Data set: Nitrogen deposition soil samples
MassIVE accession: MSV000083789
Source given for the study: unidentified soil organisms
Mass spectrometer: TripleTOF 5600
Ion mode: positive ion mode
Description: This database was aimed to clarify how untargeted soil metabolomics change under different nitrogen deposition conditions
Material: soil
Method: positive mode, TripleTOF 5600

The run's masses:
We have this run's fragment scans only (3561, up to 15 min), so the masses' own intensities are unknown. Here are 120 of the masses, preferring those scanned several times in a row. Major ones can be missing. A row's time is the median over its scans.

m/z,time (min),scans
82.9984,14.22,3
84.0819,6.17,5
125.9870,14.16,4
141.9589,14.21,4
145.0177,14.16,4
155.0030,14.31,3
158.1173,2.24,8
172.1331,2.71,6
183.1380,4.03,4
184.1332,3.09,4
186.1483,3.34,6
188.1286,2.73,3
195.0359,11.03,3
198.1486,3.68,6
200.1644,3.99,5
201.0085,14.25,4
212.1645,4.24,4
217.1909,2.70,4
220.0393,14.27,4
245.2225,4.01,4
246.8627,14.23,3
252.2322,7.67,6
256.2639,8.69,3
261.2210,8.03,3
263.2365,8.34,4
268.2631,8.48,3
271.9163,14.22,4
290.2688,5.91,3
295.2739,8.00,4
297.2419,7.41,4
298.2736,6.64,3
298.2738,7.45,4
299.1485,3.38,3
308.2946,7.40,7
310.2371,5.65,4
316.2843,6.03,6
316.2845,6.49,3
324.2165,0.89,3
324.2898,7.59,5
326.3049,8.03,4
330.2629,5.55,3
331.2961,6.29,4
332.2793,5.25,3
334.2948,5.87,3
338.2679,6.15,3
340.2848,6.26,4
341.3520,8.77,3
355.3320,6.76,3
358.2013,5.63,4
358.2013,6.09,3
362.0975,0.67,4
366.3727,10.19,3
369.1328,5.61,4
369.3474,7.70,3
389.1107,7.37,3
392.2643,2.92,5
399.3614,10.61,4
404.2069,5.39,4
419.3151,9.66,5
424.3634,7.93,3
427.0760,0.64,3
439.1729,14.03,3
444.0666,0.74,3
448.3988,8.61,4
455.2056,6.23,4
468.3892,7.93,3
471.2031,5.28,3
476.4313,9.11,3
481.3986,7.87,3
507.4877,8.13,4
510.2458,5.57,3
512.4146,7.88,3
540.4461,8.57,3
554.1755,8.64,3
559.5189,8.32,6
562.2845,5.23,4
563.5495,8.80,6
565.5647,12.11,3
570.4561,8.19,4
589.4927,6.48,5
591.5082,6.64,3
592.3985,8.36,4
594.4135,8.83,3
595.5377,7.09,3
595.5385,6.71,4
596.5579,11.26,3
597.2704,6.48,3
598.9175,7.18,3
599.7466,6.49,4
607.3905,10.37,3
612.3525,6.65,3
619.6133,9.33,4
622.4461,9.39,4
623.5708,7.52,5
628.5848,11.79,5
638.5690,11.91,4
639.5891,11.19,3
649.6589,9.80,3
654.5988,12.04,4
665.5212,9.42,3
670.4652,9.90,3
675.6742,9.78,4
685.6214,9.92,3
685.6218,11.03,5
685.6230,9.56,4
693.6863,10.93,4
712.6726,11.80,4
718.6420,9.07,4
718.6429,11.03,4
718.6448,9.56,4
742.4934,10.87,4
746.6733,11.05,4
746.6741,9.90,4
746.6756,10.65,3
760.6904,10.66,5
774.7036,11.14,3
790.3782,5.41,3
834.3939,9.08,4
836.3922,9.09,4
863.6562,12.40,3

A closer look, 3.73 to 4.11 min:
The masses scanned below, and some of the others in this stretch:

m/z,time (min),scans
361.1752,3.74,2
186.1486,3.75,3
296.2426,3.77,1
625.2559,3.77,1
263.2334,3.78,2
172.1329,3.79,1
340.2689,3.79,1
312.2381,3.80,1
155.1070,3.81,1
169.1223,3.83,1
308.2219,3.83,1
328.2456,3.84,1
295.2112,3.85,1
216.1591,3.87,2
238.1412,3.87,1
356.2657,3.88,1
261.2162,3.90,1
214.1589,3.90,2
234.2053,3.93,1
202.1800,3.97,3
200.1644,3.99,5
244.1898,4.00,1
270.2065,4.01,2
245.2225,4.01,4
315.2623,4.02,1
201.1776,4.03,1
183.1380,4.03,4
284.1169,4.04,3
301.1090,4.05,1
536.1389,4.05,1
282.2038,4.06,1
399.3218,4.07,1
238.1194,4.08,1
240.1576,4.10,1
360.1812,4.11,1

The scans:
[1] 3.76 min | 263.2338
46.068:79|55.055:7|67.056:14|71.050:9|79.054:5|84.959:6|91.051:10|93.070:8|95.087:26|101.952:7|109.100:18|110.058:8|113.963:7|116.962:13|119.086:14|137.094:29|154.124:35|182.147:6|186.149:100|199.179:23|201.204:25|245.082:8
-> Small ions: 55.055 C4H7+. No confident formula. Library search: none.

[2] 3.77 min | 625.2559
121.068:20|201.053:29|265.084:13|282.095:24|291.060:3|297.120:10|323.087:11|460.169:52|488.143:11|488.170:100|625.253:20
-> Likely formula C36H36N2O8 ([M+H]+, ion C36H37N2O8+).
Candidates for C36H36N2O8 [M+H]+, with the chance of each: Cannabisin D, COc1cc(C2c3cc(O)c(OC)cc3C=C(C(=O)NCCc3ccc(O)cc3)C2C(=O)NCCc2ccc(O)cc2)ccc1O: 0.10 | Grossamide or its isomer, COc1cc(C2Oc3c(OC)cc(C=CC(=O)NCCc4ccc(O)cc4)cc3C2C(=O)NCCc2ccc(O)cc2)ccc1O: 0.09 | Heliotropamide, COc1cc(C=C2C(=O)N(CCc3ccc(O)cc3)C(c3ccc(O)c(OC)c3)C2C(=O)NCCc2ccc(O)cc2)ccc1O: 0.05 | COc1cc(C=C(C(=O)NCCc2ccc(O)cc2)C(=Cc2ccc(O)c(OC)c2)C(=O)NCCc2ccc(O)cc2)ccc1O: 0.05 | COc1cc(C2c3cc(O)c(OC)cc3C(=CC(=O)NCCc3ccc(O)cc3)C2C(=O)NCCc2ccc(O)cc2)ccc1O: 0.05 | not listed: 0.66
Peaks: 625.253 C36H37N2O8+ (precursor) | 488.170 C28H26NO7+ | 460.169 C34H22NO+ | 282.095 C13H16NO6+ | 201.053 C12H9O3+

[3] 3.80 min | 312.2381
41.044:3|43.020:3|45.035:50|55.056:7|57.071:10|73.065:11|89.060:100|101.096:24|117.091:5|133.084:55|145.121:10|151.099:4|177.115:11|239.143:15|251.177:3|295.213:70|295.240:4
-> Likely formula C14H30O6 ([M+NH4]+, ion C14H34NO6+). Likely class: Organooxygen compounds.
Candidates for C14H30O6 [M+NH4]+, with the chance of each: 2-[2-[2-[2-(2-butoxyethoxy)ethoxy]ethoxy]ethoxy]ethanol, CCCCOCCOCCOCCOCCOCCO: 0.46 | not listed: 0.54
Peaks: 295.213 C14H31O6+ | 145.121 C8H17O2+ | 133.084 C6H13O3+ | 117.091 C6H13O2+ | 101.096 C6H13O+ | 89.060 C4H9O2+ | 73.065 C4H9O+ | 57.071 C4H9+

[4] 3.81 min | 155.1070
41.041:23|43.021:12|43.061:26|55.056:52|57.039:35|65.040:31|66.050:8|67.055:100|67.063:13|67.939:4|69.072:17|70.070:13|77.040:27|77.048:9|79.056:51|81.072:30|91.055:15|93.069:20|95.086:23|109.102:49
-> Likely formula C9H14O2 ([M+H]+, ion C9H15O2+). Much of the strong signal is not assigned to this ion.

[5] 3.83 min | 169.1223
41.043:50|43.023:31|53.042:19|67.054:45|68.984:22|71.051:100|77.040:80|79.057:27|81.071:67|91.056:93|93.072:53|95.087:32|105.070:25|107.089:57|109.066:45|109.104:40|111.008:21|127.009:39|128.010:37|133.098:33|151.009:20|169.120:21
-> Composition C10H17O2+; not identified further. Possibly formed in the source.

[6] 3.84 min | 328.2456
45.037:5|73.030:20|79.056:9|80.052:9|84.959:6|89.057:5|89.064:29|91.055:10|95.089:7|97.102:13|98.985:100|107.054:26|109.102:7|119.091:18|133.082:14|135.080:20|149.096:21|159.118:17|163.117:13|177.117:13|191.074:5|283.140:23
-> Small ions: 109.102 C8H13+, 97.102 C7H13+, 91.055 C7H7+, 79.056 C6H7+, 73.030 C3H5O2+. No confident formula. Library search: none.

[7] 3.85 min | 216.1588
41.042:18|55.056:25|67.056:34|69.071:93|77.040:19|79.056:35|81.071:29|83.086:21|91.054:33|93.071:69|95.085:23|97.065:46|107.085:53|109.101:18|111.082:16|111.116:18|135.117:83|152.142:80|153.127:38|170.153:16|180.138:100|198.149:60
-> Likely formula C11H21NO3 ([M+H]+, ion C11H22NO3+). Likely class: Fatty Acyls.
Candidates for C11H21NO3 [M+H]+, with the chance of each: 11-amino-11-oxoundecanoic acid, NC(=O)CCCCCCCCCC(=O)O (in silico): 0.18 | not listed: 0.82
Peaks: 198.149 C11H20NO2+ | 180.138 C11H18NO+ | 170.153 C10H20NO+ | 153.127 C10H17O+ | 152.142 C10H18N+ | 135.117 C10H15+ | 111.116 C8H15+ | 111.082 C7H11O+ | 109.101 C8H13+ | 107.085 C8H11+ | 97.065 C6H9O+ | 95.085 C7H11+ | 93.071 C7H9+ | 91.054 C7H7+ | 83.086 C6H11+ | 81.071 C6H9+ | 77.040 C6H5+ | 69.071 C5H9+ | 67.056 C5H7+ | 55.056 C4H7+

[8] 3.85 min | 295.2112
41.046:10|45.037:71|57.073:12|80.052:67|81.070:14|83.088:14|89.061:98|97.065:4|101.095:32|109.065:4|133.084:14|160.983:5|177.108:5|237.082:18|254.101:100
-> Comes out with scan 3, and together they fit one molecule, C14H30O6, as [M+NH4]+ there and [M+H]+ here. The ion is then C14H31O6+.

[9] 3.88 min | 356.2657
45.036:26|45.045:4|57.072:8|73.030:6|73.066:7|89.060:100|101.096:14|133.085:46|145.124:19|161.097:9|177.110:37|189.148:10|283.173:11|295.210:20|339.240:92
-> Tentatively CCCCOCCOCCOCCOCCOCCOCCO (C16H34O7, [M+NH4]+). Likely class: Organooxygen compounds.
Candidates for C16H34O7 [M+NH4]+, with the chance of each: CCCCOCCOCCOCCOCCOCCOCCO: 0.64 | not listed: 0.36
Peaks: 339.240 C16H35O7+ | 295.210 C14H31O6+ | 283.173 C12H27O7+ | 189.148 C10H21O3+ | 161.097 C11H13O+ | 133.085 C6H13O3+ | 101.096 C6H13O+ | 89.060 C4H9O2+ | 73.066 C4H9O+

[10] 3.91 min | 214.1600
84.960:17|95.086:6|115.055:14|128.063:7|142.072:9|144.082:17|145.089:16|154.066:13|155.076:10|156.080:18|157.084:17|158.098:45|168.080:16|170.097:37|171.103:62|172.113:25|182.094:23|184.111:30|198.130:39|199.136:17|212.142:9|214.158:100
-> Composition C15H20N+; not identified further.
Peaks: 214.158 C15H20N+ (precursor) | 198.130 C14H16N+ | 184.111 C13H14N+ | 172.113 C12H14N+ | 170.097 C12H12N+ | 158.098 C11H12N+ | 156.080 C11H10N+ | 144.082 C10H10N+ | 115.055 C9H7+ | 95.086 C7H11+

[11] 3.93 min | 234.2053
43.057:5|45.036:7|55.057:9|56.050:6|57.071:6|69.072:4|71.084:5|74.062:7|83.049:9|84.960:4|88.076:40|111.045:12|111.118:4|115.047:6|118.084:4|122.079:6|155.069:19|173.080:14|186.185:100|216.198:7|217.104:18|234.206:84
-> Likely formula C12H27NO3 ([M+H]+, ion C12H28NO3+).
Candidates for C12H27NO3 [M+H]+, with the chance of each: N,N-bis(2-hydroxyethyl)octan-1-amine oxide, CCCCCCCC[N+]([O-])(CCO)CCO: 0.48 | not listed: 0.52
Peaks: 234.206 C12H28NO3+ (precursor) | 216.198 C12H26NO2+ | 186.185 C11H24NO+ | 111.118 C8H15+ | 88.076 C4H10NO+ | 83.049 C5H7O+ | 71.084 C5H11+ | 57.071 C4H9+ | 56.050 C3H6N+

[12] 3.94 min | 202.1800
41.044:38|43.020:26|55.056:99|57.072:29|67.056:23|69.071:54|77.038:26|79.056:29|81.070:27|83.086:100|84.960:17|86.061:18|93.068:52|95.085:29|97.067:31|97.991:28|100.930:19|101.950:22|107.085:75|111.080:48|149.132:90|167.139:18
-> Likely formula C11H23NO2 ([M+H]+, ion C11H24NO2+). This scan alone may not settle the call.
Candidates for C11H23NO2 [M+H]+, with the chance of each: 11-aminoundecanoicacid, NCCCCCCCCCCC(=O)O: 0.23 | 3-hydroxyundecanamide, CCCCCCCCC(O)CC(N)=O: 0.04 | not listed: 0.73
Peaks: 149.132 C11H17+ | 111.080 C7H11O+ | 107.085 C8H11+ | 95.085 C7H11+ | 86.061 C4H8NO+ | 83.086 C6H11+ | 81.070 C6H9+ | 77.038 C6H5+ | 69.071 C5H9+ | 67.056 C5H7+

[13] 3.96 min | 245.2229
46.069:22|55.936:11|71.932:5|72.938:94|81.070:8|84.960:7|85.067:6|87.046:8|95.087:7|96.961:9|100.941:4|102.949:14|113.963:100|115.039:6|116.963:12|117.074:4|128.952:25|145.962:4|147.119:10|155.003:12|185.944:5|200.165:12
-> Mass differences fit C2H7N to 200.165. Small ions: 95.087 C7H11+, 81.070 C6H9+. No confident formula. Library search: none.

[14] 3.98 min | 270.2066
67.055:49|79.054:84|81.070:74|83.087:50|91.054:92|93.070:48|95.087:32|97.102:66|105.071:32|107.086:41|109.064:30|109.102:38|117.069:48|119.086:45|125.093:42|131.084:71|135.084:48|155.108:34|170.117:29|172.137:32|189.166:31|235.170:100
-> Composition C15H28NO3+; not identified further. This scan alone may not settle the call.
Peaks: 235.170 C15H23O2+ | 170.117 C9H16NO2+ | 155.108 C9H15O2+ | 131.084 C10H11+ | 119.086 C9H11+ | 117.069 C9H9+ | 109.102 C8H13+ | 109.064 C7H9O+ | 107.086 C8H11+ | 105.071 C8H9+ | 97.102 C7H13+ | 95.087 C7H11+ | 93.070 C7H9+ | 91.054 C7H7+ | 81.070 C6H9+ | 79.054 C6H7+ | 67.055 C5H7+

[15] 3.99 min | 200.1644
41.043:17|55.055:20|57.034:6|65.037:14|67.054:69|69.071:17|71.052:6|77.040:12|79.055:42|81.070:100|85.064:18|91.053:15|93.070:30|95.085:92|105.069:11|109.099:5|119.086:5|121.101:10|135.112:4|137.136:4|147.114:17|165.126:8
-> Composition C11H22NO2+; not identified further.
Peaks: 165.126 C11H17O+ | 121.101 C9H13+ | 119.086 C9H11+ | 105.069 C8H9+ | 95.085 C7H11+ | 93.070 C7H9+ | 91.053 C7H7+ | 85.064 C5H9O+ | 81.070 C6H9+ | 79.055 C6H7+ | 77.040 C6H5+ | 69.071 C5H9+ | 67.054 C5H7+ | 65.037 C5H5+ | 57.034 C3H5O+ | 55.055 C4H7+

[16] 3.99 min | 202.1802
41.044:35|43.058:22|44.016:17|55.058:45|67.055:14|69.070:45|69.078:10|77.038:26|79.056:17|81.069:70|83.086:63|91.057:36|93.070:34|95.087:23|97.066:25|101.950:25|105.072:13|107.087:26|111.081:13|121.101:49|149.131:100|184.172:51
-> Composition C11H24NO2+; not identified further.
Peaks: 149.131 C11H17+ | 121.101 C9H13+ | 111.081 C7H11O+ | 97.066 C6H9O+ | 95.087 C7H11+ | 93.070 C7H9+ | 83.086 C6H11+ | 81.069 C6H9+ | 79.056 C6H7+ | 77.038 C6H5+ | 69.070 C5H9+ | 67.055 C5H7+

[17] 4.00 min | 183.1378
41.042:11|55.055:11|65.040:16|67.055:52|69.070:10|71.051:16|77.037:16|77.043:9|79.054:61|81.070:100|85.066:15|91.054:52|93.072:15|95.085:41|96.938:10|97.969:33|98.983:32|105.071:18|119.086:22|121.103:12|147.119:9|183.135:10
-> Likely formula C11H18O2 ([M+H]+, ion C11H19O2+).
Peaks: 121.103 C9H13+ | 119.086 C9H11+ | 105.071 C8H9+ | 95.085 C7H11+ | 91.054 C7H7+ | 85.066 C5H9O+ | 81.070 C6H9+ | 79.054 C6H7+ | 69.070 C5H9+ | 67.055 C5H7+ | 65.040 C5H5+ | 55.055 C4H7+

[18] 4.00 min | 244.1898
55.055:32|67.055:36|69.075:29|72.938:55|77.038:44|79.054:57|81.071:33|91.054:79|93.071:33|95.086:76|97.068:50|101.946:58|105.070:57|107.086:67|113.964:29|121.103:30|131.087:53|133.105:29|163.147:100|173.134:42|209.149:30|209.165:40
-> Best ion formula, uncertain: C13H26NO3+.
Peaks: 173.134 C13H17+ | 163.147 C12H19+ | 131.087 C10H11+ | 121.103 C9H13+ | 107.086 C8H11+ | 105.070 C8H9+ | 95.086 C7H11+ | 93.071 C7H9+ | 91.054 C7H7+ | 81.071 C6H9+ | 79.054 C6H7+ | 77.038 C6H5+ | 67.055 C5H7+ | 55.055 C4H7+

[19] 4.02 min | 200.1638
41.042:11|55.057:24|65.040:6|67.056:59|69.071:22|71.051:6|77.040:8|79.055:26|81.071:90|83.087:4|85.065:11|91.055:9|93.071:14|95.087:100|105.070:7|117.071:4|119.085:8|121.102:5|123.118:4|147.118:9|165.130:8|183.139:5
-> Appears at about the same time as scan 17, and the two masses fit one molecule, C11H18O2, as [M+H]+ there and [M+NH4]+ here. So this ion is probably C11H22NO2+.
Peaks: 183.139 C11H19O2+ | 147.118 C11H15+ | 121.102 C9H13+ | 119.085 C9H11+ | 105.070 C8H9+ | 95.087 C7H11+ | 93.071 C7H9+ | 91.055 C7H7+ | 85.065 C5H9O+ | 81.071 C6H9+ | 79.055 C6H7+ | 77.040 C6H5+ | 69.071 C5H9+

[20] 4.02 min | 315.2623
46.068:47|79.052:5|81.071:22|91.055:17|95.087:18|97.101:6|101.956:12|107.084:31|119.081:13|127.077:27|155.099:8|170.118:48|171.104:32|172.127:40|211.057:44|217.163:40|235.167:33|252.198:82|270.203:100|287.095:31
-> Mass differences fit C2H7N to 270.203. Small ions: 97.101 C7H13+, 95.087 C7H11+, 91.055 C7H7+, 81.071 C6H9+. No confident formula. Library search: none.

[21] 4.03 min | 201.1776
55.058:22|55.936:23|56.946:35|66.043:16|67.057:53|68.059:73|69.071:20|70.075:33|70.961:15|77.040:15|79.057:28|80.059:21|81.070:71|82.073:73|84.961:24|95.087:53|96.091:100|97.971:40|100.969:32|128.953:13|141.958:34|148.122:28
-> No confident formula. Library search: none.

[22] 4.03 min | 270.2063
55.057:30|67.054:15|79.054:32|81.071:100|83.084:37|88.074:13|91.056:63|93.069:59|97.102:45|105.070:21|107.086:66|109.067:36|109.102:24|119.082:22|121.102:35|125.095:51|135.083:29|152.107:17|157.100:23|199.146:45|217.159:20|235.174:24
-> Composition C15H28NO3+; not identified further.
Peaks: 217.159 C15H21O+ | 199.146 C15H19+ | 157.100 C12H13+ | 152.107 C9H14NO+ | 125.095 C8H13O+ | 121.102 C9H13+ | 109.102 C8H13+ | 107.086 C8H11+ | 105.070 C8H9+ | 97.102 C7H13+ | 93.069 C7H9+ | 91.056 C7H7+ | 88.074 C4H10NO+ | 83.084 C6H11+ | 81.071 C6H9+ | 79.054 C6H7+ | 67.054 C5H7+

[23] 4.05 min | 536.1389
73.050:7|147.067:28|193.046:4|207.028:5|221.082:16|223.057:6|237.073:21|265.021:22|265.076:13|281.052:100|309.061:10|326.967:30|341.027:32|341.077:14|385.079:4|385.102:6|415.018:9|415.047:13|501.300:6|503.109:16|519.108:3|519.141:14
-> Reads as siloxane background ion.

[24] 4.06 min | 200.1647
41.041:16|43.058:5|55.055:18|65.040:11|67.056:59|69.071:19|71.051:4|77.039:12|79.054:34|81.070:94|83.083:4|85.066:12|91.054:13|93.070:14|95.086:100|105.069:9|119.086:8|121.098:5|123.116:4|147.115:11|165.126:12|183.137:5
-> Elutes with scan 17, and the two masses fit one molecule, C11H18O2, as [M+H]+ there and [M+NH4]+ here. The ion is then C11H22NO2+.
Peaks: 183.137 C11H19O2+ | 165.126 C11H17O+ | 123.116 C9H15+ | 119.086 C9H11+ | 105.069 C8H9+ | 95.086 C7H11+ | 93.070 C7H9+ | 91.054 C7H7+ | 85.066 C5H9O+ | 81.070 C6H9+ | 79.054 C6H7+ | 77.039 C6H5+ | 69.071 C5H9+ | 67.056 C5H7+ | 65.040 C5H5+ | 55.055 C4H7+

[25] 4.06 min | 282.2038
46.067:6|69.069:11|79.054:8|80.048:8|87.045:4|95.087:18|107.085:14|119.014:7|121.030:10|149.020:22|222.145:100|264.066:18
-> Small ions: 95.087 C7H11+, 69.069 C5H9+. No confident formula. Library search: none.

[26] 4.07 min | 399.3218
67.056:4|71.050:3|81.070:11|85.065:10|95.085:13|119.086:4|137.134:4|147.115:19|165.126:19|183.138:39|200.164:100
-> Composition C22H43N2O4+; not identified further.
Peaks: 200.164 C11H22NO2+ | 183.138 C11H19O2+ | 165.126 C11H17O+ | 147.115 C11H15+ | 119.086 C9H11+ | 95.085 C7H11+ | 85.065 C5H9O+ | 81.070 C6H9+

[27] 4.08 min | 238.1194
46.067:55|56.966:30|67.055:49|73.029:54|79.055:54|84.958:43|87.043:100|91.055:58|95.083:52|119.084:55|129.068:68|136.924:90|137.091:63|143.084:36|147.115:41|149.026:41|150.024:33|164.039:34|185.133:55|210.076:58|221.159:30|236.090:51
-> Small ions: 91.055 C7H7+, 87.043 C4H7O2+, 79.055 C6H7+, 73.029 C3H5O2+, 67.055 C5H7+. No confident formula. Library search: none.

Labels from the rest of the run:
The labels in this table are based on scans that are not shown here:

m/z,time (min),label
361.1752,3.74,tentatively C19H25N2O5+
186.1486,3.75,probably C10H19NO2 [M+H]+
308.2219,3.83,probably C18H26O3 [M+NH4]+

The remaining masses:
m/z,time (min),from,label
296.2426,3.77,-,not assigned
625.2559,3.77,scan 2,probably C36H36N2O8 [M+H]+
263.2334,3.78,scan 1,not assigned
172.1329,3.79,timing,probably [M+NH4]+ of the molecule that gives 155.1070 (C9H14O2)
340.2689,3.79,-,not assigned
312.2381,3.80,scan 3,probably C14H30O6 [M+NH4]+
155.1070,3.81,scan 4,probably C9H14O2 [M+H]+ (the spectrum may be mixed)
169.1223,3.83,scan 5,probably C10H17O2+
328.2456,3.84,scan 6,not assigned
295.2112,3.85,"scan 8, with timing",probably [M+H]+ of the molecule that gives 312.2381 (C14H30O6)
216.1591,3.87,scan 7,probably C11H21NO3 [M+H]+
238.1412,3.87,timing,probably [M+Na]+ of the molecule that gives 216.1591 (C11H21NO3)
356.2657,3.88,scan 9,"tentatively CCCCOCCOCCOCCOCCOCCOCCO, C16H34O7 [M+NH4]+, usually a lab contaminant"
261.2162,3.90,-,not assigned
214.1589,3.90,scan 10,C15H20N+
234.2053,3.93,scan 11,probably C12H27NO3 [M+H]+
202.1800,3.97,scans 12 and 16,probably C11H23NO2 [M+H]+
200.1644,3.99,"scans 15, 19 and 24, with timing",probably [M+NH4]+ of the molecule that gives 183.1380 (C11H18O2)
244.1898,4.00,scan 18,tentatively C13H26NO3+
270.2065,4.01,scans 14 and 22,probably C15H28NO3+
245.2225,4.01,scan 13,not assigned
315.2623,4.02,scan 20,not assigned
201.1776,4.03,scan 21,not assigned
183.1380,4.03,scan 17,probably C11H18O2 [M+H]+
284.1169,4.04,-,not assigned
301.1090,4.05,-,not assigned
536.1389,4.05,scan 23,probably a siloxane background ion
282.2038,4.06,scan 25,not assigned
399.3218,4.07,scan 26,C22H43N2O4+
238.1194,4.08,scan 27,not assigned
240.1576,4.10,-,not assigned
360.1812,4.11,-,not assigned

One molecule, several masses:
- At 3.80 min, 2 masses probably come from one molecule, C14H30O6: 312.2381 [M+NH4]+ and 295.2112 [M+H]+.
- At 3.81 min, 2 masses probably come from one molecule, C9H14O2: 155.1070 [M+H]+ and 172.1329 [M+NH4]+.
- At 3.87 min, 2 masses probably come from one molecule, C11H21NO3: 216.1591 [M+H]+ and 238.1412 [M+Na]+.
- At 4.03 min, 2 masses probably come from one molecule, C11H18O2: 183.1380 [M+H]+ and 200.1644 [M+NH4]+.